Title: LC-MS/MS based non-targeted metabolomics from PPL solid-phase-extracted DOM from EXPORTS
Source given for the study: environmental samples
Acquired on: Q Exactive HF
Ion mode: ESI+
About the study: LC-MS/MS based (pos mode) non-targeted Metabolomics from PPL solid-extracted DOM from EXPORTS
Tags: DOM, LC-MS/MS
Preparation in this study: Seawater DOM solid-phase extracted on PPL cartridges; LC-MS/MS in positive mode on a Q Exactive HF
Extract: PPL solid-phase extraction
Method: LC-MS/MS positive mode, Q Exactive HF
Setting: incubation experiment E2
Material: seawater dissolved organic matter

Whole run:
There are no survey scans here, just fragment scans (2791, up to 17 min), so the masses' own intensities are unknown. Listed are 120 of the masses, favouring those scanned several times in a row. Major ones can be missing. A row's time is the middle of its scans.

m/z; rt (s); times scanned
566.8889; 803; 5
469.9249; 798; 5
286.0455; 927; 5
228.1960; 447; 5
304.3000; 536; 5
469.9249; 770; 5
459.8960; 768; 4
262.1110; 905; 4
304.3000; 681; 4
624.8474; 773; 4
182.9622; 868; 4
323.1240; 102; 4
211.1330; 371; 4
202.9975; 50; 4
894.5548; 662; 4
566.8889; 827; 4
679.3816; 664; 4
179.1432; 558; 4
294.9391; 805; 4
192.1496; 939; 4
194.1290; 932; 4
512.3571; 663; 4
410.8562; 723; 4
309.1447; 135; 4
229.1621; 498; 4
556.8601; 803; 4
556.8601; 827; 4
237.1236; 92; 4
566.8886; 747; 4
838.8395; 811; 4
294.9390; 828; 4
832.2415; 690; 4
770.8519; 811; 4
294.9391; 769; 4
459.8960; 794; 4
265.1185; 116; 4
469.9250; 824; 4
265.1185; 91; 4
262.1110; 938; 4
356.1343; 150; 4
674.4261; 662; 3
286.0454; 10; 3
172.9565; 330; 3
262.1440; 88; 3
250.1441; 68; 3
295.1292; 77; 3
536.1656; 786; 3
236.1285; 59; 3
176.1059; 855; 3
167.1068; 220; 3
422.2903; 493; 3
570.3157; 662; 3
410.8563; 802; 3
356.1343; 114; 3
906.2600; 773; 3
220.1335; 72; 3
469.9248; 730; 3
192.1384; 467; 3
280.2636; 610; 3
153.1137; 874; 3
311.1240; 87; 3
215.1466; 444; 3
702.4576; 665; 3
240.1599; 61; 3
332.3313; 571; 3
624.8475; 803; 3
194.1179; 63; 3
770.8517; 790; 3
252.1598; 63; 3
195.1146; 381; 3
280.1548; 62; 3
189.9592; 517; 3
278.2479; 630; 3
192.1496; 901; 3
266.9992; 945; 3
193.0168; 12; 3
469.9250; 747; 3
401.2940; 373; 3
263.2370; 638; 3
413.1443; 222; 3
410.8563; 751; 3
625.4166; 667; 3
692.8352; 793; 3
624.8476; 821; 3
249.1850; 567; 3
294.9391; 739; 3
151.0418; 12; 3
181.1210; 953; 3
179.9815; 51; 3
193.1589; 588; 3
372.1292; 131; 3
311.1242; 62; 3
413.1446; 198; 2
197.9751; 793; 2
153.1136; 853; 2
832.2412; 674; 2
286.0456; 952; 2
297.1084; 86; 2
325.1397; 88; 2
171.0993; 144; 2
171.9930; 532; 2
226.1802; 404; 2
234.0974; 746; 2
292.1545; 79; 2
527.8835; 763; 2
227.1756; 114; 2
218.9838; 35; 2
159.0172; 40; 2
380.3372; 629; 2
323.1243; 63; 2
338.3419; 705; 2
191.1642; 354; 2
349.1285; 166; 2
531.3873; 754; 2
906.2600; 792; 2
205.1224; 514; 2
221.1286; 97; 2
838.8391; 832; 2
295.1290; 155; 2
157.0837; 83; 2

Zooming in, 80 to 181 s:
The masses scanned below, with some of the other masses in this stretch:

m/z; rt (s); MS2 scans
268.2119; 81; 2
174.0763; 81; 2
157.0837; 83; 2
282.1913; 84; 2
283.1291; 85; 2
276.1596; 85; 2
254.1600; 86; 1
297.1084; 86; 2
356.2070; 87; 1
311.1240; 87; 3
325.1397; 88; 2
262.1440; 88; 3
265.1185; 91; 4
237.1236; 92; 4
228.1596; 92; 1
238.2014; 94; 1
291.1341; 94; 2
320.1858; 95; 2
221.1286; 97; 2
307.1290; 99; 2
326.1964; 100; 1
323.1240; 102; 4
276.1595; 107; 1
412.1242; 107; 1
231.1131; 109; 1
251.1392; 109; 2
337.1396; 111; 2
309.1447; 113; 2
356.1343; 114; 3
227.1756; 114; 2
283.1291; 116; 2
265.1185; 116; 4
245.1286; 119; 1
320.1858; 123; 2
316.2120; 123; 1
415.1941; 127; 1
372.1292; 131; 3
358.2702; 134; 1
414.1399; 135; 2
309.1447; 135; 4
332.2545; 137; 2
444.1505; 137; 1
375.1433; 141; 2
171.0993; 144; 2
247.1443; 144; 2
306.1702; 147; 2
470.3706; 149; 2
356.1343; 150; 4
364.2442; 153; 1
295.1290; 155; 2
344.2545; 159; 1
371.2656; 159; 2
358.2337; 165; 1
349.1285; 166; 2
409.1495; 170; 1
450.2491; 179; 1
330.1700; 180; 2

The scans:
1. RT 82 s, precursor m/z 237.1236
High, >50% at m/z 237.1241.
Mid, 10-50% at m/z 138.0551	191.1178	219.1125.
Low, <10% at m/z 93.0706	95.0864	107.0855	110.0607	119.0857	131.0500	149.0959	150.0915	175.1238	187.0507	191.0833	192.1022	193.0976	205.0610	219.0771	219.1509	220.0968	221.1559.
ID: Ion formula C12H17N2O3+; adduct and structure open. Confidence 0.99.
Fragment ions: 237.1241 C12H17N2O3+ precursor; 220.0968 C12H14NO3+ (loss of NH3); 219.1125 C12H15N2O2+ (loss of H2O); 193.0976 C10H13N2O2+ (loss of C2H4O); 192.1022 C11H14NO2+ (loss of CH3NO); 191.1178 C11H15N2O+ (loss of CH2O2); 175.1238 C11H15N2+ (loss of CH2O3); 150.0915 C9H12NO+ (loss of C3H5NO2); 149.0959 C10H13O+ (loss of C2H4N2O2); 138.0551 C7H8NO2+ (loss of C5H9NO); 131.0500 C9H7O+ (loss of C3H10N2O2); 119.0857 C9H11+ (loss of C3H6N2O3); 110.0607 C6H8NO+ (loss of C6H9NO2); 107.0855 C8H11+ (loss of C4H6N2O3); 95.0864 C7H11+ (loss of C5H6N2O3); 93.0706 C7H9+ (loss of C5H8N2O3)

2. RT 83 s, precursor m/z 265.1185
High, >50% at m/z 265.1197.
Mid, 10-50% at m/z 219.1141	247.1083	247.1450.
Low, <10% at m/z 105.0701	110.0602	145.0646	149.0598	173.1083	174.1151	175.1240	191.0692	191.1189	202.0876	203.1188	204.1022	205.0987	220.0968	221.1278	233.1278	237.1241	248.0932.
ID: Ion formula C13H17N2O4+; adduct and structure open. Confidence 1.00.
Fragment ions: 265.1197 C13H17N2O4+ precursor; 248.0932 C13H14NO4+ (loss of NH3); 247.1083 C13H15N2O3+ (loss of H2O); 237.1241 C12H17N2O3+ (loss of CO); 220.0968 C12H14NO3+ (loss of CH3NO); 219.1141 C12H15N2O2+ (loss of CH2O2); 205.0987 C11H13N2O2+ (loss of C2H4O2); 204.1022 C12H14NO2+ (loss of CH3NO2); 203.1188 C12H15N2O+ (loss of CH2O3); 202.0876 C12H12NO2+ (loss of CH5NO2); 191.1189 C11H15N2O+ (loss of C2H2O3); 175.1240 C11H15N2+ (loss of C2H2O4); 174.1151 C11H14N2+•; 173.1083 C11H13N2+ (loss of C2H4O4); 149.0598 C9H9O2+ (loss of C4H8N2O2); 145.0646 C10H9O+ (loss of C3H8N2O3); 110.0602 C6H8NO+ (loss of C7H9NO3); 105.0701 C8H9+ (loss of C5H8N2O4)

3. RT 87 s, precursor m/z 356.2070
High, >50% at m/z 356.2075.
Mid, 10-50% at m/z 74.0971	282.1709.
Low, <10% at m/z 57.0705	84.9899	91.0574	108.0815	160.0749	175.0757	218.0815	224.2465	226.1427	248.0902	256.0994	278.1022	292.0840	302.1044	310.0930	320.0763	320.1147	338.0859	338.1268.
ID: Likely calcium adduct ion: CaC12H34N3O6+. Confidence 0.50.

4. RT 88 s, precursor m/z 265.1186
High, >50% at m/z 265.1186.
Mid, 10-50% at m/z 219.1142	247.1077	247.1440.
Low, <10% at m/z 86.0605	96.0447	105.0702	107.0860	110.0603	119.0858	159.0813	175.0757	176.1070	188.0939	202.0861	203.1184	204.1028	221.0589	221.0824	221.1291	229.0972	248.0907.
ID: Ion formula C13H17N2O4+; adduct and structure open. Confidence 0.99.
Fragment ions: 265.1186 C13H17N2O4+ precursor; 247.1077 C13H15N2O3+ (loss of H2O); 229.0972 C13H13N2O2+ (loss of 2 H2O); 221.1291 C12H17N2O2+ (loss of CO2); 221.0824 C12H13O4+ (loss of CH4N2); 219.1142 C12H15N2O2+ (loss of CH2O2); 204.1028 C12H14NO2+ (loss of CH3NO2); 203.1184 C12H15N2O+ (loss of CH2O3); 202.0861 C12H12NO2+ (loss of CH5NO2); 176.1070 C11H14NO+ (loss of C2H3NO3); 175.0757 C11H11O2+ (loss of C2H6N2O2); 159.0813 C11H11O+ (loss of C2H6N2O3); 119.0858 C9H11+ (loss of C4H6N2O4); 110.0603 C6H8NO+ (loss of C7H9NO3); 107.0860 C8H11+ (loss of C5H6N2O4); 105.0702 C8H9+ (loss of C5H8N2O4); 96.0447 C5H6NO+ (loss of C8H11NO3); 86.0605 C4H8NO+ (loss of C9H9NO3)

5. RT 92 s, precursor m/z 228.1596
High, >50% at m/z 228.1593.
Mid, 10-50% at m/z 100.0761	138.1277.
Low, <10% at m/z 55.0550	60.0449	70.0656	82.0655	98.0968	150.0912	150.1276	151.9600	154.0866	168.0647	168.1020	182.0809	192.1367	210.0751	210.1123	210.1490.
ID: Ion C12H22NO3+, likely [M+H]+ of C12H21NO3; structure open. Confidence 0.81.
Fragment ions: 228.1593 C12H22NO3+ precursor; 210.1490 C12H20NO2+ (loss of H2O); 168.1020 C9H14NO2+ (loss of C3H8O); 154.0866 C8H12NO2+ (loss of C4H10O); 150.1276 C10H16N+ (loss of C2H6O3); 150.0912 C9H12NO+; 138.1277 C9H16N+ (loss of C3H6O3); 100.0761 C5H10NO+ (loss of C7H12O2); 98.0968 C6H12N+ (loss of C6H10O3); 82.0655 C5H8N+ (loss of C7H14O3); 70.0656 C4H8N+ (loss of C8H14O3); 60.0449 C2H6NO+ (loss of C10H16O2); 55.0550 C4H7+ (loss of C8H15NO3)

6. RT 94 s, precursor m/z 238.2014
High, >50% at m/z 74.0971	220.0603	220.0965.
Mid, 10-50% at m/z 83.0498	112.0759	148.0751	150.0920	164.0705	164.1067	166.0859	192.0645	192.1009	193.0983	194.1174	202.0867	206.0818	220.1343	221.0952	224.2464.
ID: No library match. Formula: undetermined. Small ions: 74.0971 C4H12N+.

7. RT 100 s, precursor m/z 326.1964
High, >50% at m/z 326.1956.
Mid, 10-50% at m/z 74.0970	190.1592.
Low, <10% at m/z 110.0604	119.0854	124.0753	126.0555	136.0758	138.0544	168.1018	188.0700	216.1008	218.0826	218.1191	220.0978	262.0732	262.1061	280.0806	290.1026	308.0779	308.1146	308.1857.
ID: Ion formula probably C17H28NO5+. Another ion of the same compound would help confirm this. Confidence 0.60.
Fragment ions: 326.1956 C17H28NO5+ precursor; 308.1857 C17H26NO4+ (loss of H2O); 190.1592 C13H20N+ (loss of C4H8O5); 168.1018 C9H14NO2+ (loss of C8H14O3); 138.0544 C7H8NO2+ (loss of C10H20O3); 136.0758 C8H10NO+ (loss of C9H18O4); 126.0555 C6H8NO2+; 124.0753 C7H10NO+; 119.0854 C9H11+; 110.0604 C6H8NO+; 74.0970 C4H12N+

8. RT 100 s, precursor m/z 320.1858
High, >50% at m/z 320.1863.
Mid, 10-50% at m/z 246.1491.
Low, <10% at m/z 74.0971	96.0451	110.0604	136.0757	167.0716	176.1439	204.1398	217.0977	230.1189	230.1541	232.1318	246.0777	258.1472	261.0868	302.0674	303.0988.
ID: Ion formula C18H26NO4+; adduct and structure open. Confidence 0.96.
Fragment ions: 320.1863 C18H26NO4+ precursor; 246.1491 C15H20NO2+ (loss of C3H6O2); 230.1541 C15H20NO+ (loss of C3H6O3); 230.1189 C14H16NO2+ (loss of C4H10O2); 204.1398 C13H18NO+ (loss of C5H8O3); 176.1439 C12H18N+ (loss of C6H8O4); 167.0716 C9H11O3+ (loss of C9H15NO); 136.0757 C8H10NO+ (loss of C10H16O3); 110.0604 C6H8NO+; 96.0451 C5H6NO+; 74.0971 C4H12N+

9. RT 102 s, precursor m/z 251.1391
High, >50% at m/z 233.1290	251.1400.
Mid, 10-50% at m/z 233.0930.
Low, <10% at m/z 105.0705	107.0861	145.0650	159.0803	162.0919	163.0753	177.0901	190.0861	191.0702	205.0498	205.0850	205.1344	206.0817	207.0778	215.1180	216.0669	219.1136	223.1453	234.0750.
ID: Ion formula C13H19N2O3+; adduct and structure open. Confidence 0.99.
Fragment ions: 251.1400 C13H19N2O3+ precursor; 233.1290 C13H17N2O2+ (loss of H2O); 223.1453 C12H19N2O2+ (loss of CO); 219.1136 C12H15N2O2+ (loss of CH4O); 215.1180 C13H15N2O+ (loss of 2 H2O); 207.0778 C10H11N2O3+ (loss of C3H8); 206.0817 C11H12NO3+ (loss of C2H7N); 205.1344 C12H17N2O+ (loss of CH2O2); 191.0702 C11H11O3+ (loss of C2H8N2); 190.0861 C11H12NO2+ (loss of C2H7NO); 163.0753 C10H11O2+ (loss of C3H8N2O); 162.0919 C10H12NO+ (loss of C3H7NO2); 159.0803 C11H11O+ (loss of C2H8N2O2); 145.0650 C10H9O+ (loss of C3H10N2O2); 107.0861 C8H11+ (loss of C5H8N2O3); 105.0705 C8H9+ (loss of C5H10N2O3)

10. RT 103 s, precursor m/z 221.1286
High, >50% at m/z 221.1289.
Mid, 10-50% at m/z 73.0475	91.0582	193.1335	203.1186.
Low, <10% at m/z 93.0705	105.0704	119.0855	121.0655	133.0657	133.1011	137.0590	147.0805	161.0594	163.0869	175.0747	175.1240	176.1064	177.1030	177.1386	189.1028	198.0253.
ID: Ion formula C12H17N2O2+; adduct and structure open. Confidence 0.98.
Fragment ions: 221.1289 C12H17N2O2+ precursor; 203.1186 C12H15N2O+ (loss of H2O); 193.1335 C11H17N2O+ (loss of CO); 189.1028 C11H13N2O+ (loss of CH4O); 177.1386 C11H17N2+ (loss of CO2); 177.1030 C10H13N2O+ (loss of C2H4O); 175.1240 C11H15N2+ (loss of CH2O2); 163.0869 C9H11N2O+ (loss of C3H6O); 161.0594 C10H9O2+ (loss of C2H8N2); 147.0805 C10H11O+ (loss of C2H6N2O); 133.1011 C10H13+ (loss of C2H4N2O2); 133.0657 C9H9O+ (loss of C3H8N2O); 121.0655 C8H9O+ (loss of C4H8N2O); 119.0855 C9H11+ (loss of C3H6N2O2); 105.0704 C8H9+ (loss of C4H8N2O2); 93.0705 C7H9+ (loss of C5H8N2O2)

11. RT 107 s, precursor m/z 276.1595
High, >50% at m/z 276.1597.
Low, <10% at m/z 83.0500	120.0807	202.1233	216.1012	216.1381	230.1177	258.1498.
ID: Ion formula C16H22NO3+; adduct and structure open. Confidence 0.98.
Possible structures for C16H21NO3 [M+H]+ (probability): Annotine, CC12CC34C5CCCN3CC=CC4(O)C1CC5OC2=O: 10%; not listed: 90%
Fragment ions: 276.1597 C16H22NO3+ precursor; 258.1498 C16H20NO2+ (loss of H2O); 230.1177 C14H16NO2+ (loss of C2H6O); 216.1381 C14H18NO+ (loss of C2H4O2); 202.1233 C13H16NO+ (loss of C3H6O2); 120.0807 C8H10N+ (loss of C8H12O3); 83.0500 C5H7O+ (loss of C11H15NO2)

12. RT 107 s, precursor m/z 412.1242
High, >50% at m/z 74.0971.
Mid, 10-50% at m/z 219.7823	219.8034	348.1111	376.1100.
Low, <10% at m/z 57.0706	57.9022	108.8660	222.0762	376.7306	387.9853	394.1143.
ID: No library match. Tentative formulas, best first: C18H22NO10+ 0.83. If C18H22NO10+: fragments: 394.1143 C18H20NO9+, 222.0762 C11H12NO4+, 74.0971 C4H12N+, 57.0706 C4H9+.

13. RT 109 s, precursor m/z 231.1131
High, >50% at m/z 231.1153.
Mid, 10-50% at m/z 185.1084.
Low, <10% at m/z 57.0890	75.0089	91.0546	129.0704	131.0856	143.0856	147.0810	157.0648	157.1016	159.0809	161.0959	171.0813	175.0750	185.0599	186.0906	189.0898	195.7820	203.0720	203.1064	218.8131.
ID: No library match. Formula: undetermined. Losses from the precursor: CH2O2 to 185.1084. Small ions: 157.1016 C12H13+, 143.0856 C11H11+, 131.0856 C10H11+, 129.0704 C10H9+, 91.0546 C7H7+.

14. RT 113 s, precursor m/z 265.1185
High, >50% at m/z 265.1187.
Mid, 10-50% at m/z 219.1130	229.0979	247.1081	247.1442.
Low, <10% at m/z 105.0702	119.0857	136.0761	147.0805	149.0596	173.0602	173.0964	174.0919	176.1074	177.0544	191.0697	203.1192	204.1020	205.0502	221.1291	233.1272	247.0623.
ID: Ion formula C13H17N2O4+; adduct and structure open. Confidence 0.99.
Fragment ions: 265.1187 C13H17N2O4+ precursor; 247.1081 C13H15N2O3+ (loss of H2O); 229.0979 C13H13N2O2+ (loss of 2 H2O); 221.1291 C12H17N2O2+ (loss of CO2); 219.1130 C12H15N2O2+ (loss of CH2O2); 205.0502 C11H9O4+ (loss of C2H8N2); 204.1020 C12H14NO2+ (loss of CH3NO2); 203.1192 C12H15N2O+ (loss of CH2O3); 177.0544 C10H9O3+ (loss of C3H8N2O); 176.1074 C11H14NO+ (loss of C2H3NO3); 174.0919 C11H12NO+ (loss of C2H5NO3); 173.0964 C12H13O+ (loss of CH4N2O3); 173.0602 C11H9O2+ (loss of C2H8N2O2); 149.0596 C9H9O2+ (loss of C4H8N2O2); 147.0805 C10H11O+ (loss of C3H6N2O3); 136.0761 C8H10NO+ (loss of C5H7NO3); 119.0857 C9H11+ (loss of C4H6N2O4); 105.0702 C8H9+ (loss of C5H8N2O4)

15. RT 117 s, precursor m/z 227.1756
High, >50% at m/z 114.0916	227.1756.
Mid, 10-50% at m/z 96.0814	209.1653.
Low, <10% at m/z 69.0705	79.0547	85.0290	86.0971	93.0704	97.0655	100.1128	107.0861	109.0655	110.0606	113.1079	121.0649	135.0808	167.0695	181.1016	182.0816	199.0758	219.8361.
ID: Ion formula C12H23N2O2+; adduct and structure open. Confidence 0.99.
Fragment ions: 227.1756 C12H23N2O2+ precursor; 209.1653 C12H21N2O+ (loss of H2O); 135.0808 C9H11O+; 121.0649 C8H9O+; 114.0916 C6H12NO+ (loss of C6H11NO); 113.1079 C6H13N2+ (loss of C6H10O2); 110.0606 C6H8NO+ (loss of C6H15NO); 109.0655 C7H9O+ (loss of C5H14N2O); 107.0861 C8H11+ (loss of C4H12N2O2); 100.1128 C6H14N+ (loss of C6H9NO2); 97.0655 C6H9O+ (loss of C6H14N2O); 96.0814 C6H10N+ (loss of C6H13NO2); 93.0704 C7H9+ (loss of C5H14N2O2); 86.0971 C5H12N+ (loss of C7H11NO2); 85.0290 C4H5O2+ (loss of C8H18N2); 79.0547 C6H7+ (loss of C6H16N2O2); 69.0705 C5H9+ (loss of C7H14N2O2)

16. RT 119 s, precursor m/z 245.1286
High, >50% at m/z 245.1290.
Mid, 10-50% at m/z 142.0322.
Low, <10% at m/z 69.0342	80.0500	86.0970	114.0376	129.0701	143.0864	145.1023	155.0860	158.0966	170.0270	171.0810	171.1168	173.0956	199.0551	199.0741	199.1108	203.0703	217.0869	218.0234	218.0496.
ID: Ion formula probably C14H17N2O2+.

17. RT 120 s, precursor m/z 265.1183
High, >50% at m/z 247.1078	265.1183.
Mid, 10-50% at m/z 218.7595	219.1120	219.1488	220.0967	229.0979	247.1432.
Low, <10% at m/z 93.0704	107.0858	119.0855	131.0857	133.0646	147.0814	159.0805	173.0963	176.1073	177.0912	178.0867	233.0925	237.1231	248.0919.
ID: Ion formula C13H17N2O4+; adduct and structure open. Confidence 0.99.
Fragment ions: 265.1183 C13H17N2O4+ precursor; 248.0919 C13H14NO4+ (loss of NH3); 247.1078 C13H15N2O3+ (loss of H2O); 237.1231 C12H17N2O3+ (loss of CO); 233.0925 C12H13N2O3+ (loss of CH4O); 229.0979 C13H13N2O2+ (loss of 2 H2O); 220.0967 C12H14NO3+ (loss of CH3NO); 178.0867 C10H12NO2+ (loss of C3H5NO2); 177.0912 C11H13O2+ (loss of C2H4N2O2); 176.1073 C11H14NO+ (loss of C2H3NO3); 173.0963 C12H13O+ (loss of CH4N2O3); 159.0805 C11H11O+ (loss of C2H6N2O3); 147.0814 C10H11O+ (loss of C3H6N2O3); 133.0646 C9H9O+ (loss of C4H8N2O3); 131.0857 C10H11+ (loss of C3H6N2O4); 119.0855 C9H11+ (loss of C4H6N2O4); 107.0858 C8H11+ (loss of C5H6N2O4); 93.0704 C7H9+ (loss of C6H8N2O4)

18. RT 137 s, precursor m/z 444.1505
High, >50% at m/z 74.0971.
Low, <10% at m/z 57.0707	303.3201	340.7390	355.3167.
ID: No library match. Tentative formulas, best first: C19H26NO11+ 0.40. Small ions: 74.0971 C4H12N+.

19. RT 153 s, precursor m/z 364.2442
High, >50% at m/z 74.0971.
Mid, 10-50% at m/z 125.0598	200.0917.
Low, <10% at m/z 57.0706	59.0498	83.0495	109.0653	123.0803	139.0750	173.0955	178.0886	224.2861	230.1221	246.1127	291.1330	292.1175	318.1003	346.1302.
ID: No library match. Formula: undetermined. Small ions: 125.0598 C7H9O2+, 109.0653 C7H9O+, 83.0495 C5H7O+, 74.0971 C4H12N+.

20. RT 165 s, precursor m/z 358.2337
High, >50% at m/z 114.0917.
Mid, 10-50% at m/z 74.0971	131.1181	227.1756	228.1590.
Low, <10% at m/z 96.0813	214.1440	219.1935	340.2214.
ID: Ion C17H32N3O5+, likely [M+H]+ of C17H31N3O5; structure open. Confidence 0.77.
Possible structures for C17H31N3O5 [M+H]+ (probability): NC(=O)CCCCCNC(=O)CCCCCNC(=O)CCCC(=O)O (in silico): 16%; not listed: 84%
Fragment ions: 227.1756 C12H23N2O2+ (loss of C5H9NO3); 214.1440 C11H20NO3+ (loss of C6H12N2O2); 131.1181 C6H15N2O+; 114.0917 C6H12NO+; 96.0813 C6H10N+; 74.0971 C4H12N+

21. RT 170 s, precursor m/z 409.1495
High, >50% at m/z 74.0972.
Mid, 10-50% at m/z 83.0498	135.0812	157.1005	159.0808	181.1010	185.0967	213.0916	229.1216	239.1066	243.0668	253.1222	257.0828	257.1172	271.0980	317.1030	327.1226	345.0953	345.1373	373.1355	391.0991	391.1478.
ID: Ion formula probably C20H25O9+. Confidence 0.87. Likely class: Prenol lipids.
Fragment ions: 317.1030 C17H17O6+ (loss of C3H8O3); 271.0980 C16H15O4+ (loss of C4H10O5); 257.1172 C16H17O3+ (loss of C4H8O6); 253.1222 C17H17O2+ (loss of C3H8O7); 243.0668 C14H11O4+ (loss of C6H14O5); 239.1066 C16H15O2+ (loss of C4H10O7); 213.0916 C14H13O2+ (loss of C6H12O7); 185.0967 C13H13O+; 181.1010 C14H13+; 159.0808 C11H11O+; 135.0812 C9H11O+; 83.0498 C5H7O+

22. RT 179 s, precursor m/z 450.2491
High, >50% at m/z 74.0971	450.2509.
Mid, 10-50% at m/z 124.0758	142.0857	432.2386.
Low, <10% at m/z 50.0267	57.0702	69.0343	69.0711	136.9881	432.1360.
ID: Ion formula probably C24H36NO7+. Confidence 0.61.
Fragment ions: 450.2509 C24H36NO7+ precursor; 432.2386 C24H34NO6+ (loss of H2O); 142.0857 C7H12NO2+; 124.0758 C7H10NO+; 74.0971 C4H12N+; 69.0343 C4H5O+; 57.0702 C4H9+

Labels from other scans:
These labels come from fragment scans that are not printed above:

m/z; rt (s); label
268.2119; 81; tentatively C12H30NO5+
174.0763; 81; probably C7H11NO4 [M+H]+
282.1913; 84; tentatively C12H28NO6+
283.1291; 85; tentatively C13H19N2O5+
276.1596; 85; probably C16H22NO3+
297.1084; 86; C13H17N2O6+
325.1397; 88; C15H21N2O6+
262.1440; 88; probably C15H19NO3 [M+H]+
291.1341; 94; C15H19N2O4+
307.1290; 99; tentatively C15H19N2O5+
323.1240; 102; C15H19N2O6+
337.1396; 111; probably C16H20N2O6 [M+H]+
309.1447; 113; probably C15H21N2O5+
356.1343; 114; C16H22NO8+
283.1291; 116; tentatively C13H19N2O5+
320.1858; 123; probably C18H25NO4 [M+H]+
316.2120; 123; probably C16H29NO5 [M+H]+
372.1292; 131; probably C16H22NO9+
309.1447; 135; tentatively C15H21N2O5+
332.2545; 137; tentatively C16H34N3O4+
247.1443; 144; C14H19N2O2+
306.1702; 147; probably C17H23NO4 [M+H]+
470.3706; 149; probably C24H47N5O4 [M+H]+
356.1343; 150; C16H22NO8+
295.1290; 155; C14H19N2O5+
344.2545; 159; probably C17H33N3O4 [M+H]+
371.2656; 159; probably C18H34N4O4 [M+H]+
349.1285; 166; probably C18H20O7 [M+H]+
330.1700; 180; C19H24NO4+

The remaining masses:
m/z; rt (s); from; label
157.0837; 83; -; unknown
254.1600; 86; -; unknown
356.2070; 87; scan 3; probably a calcium adduct ion
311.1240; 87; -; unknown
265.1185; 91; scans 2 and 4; C13H17N2O4+
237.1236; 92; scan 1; C12H17N2O3+
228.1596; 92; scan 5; probably C12H21NO3 [M+H]+
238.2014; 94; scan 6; unknown
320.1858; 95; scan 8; C18H26NO4+
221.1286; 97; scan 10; C12H17N2O2+
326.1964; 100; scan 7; tentatively C17H28NO5+
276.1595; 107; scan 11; C16H22NO3+
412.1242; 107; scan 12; unknown
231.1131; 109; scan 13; unknown
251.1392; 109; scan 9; C13H19N2O3+
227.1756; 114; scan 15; C12H23N2O2+
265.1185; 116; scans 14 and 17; C13H17N2O4+
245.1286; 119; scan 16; tentatively C14H17N2O2+
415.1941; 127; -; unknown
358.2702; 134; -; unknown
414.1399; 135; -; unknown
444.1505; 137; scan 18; unknown
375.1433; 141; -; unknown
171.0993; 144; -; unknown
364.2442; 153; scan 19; unknown
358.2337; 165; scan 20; probably C17H31N3O5 [M+H]+
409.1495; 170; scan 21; tentatively C20H25O9+
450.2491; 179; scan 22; tentatively C24H36NO7+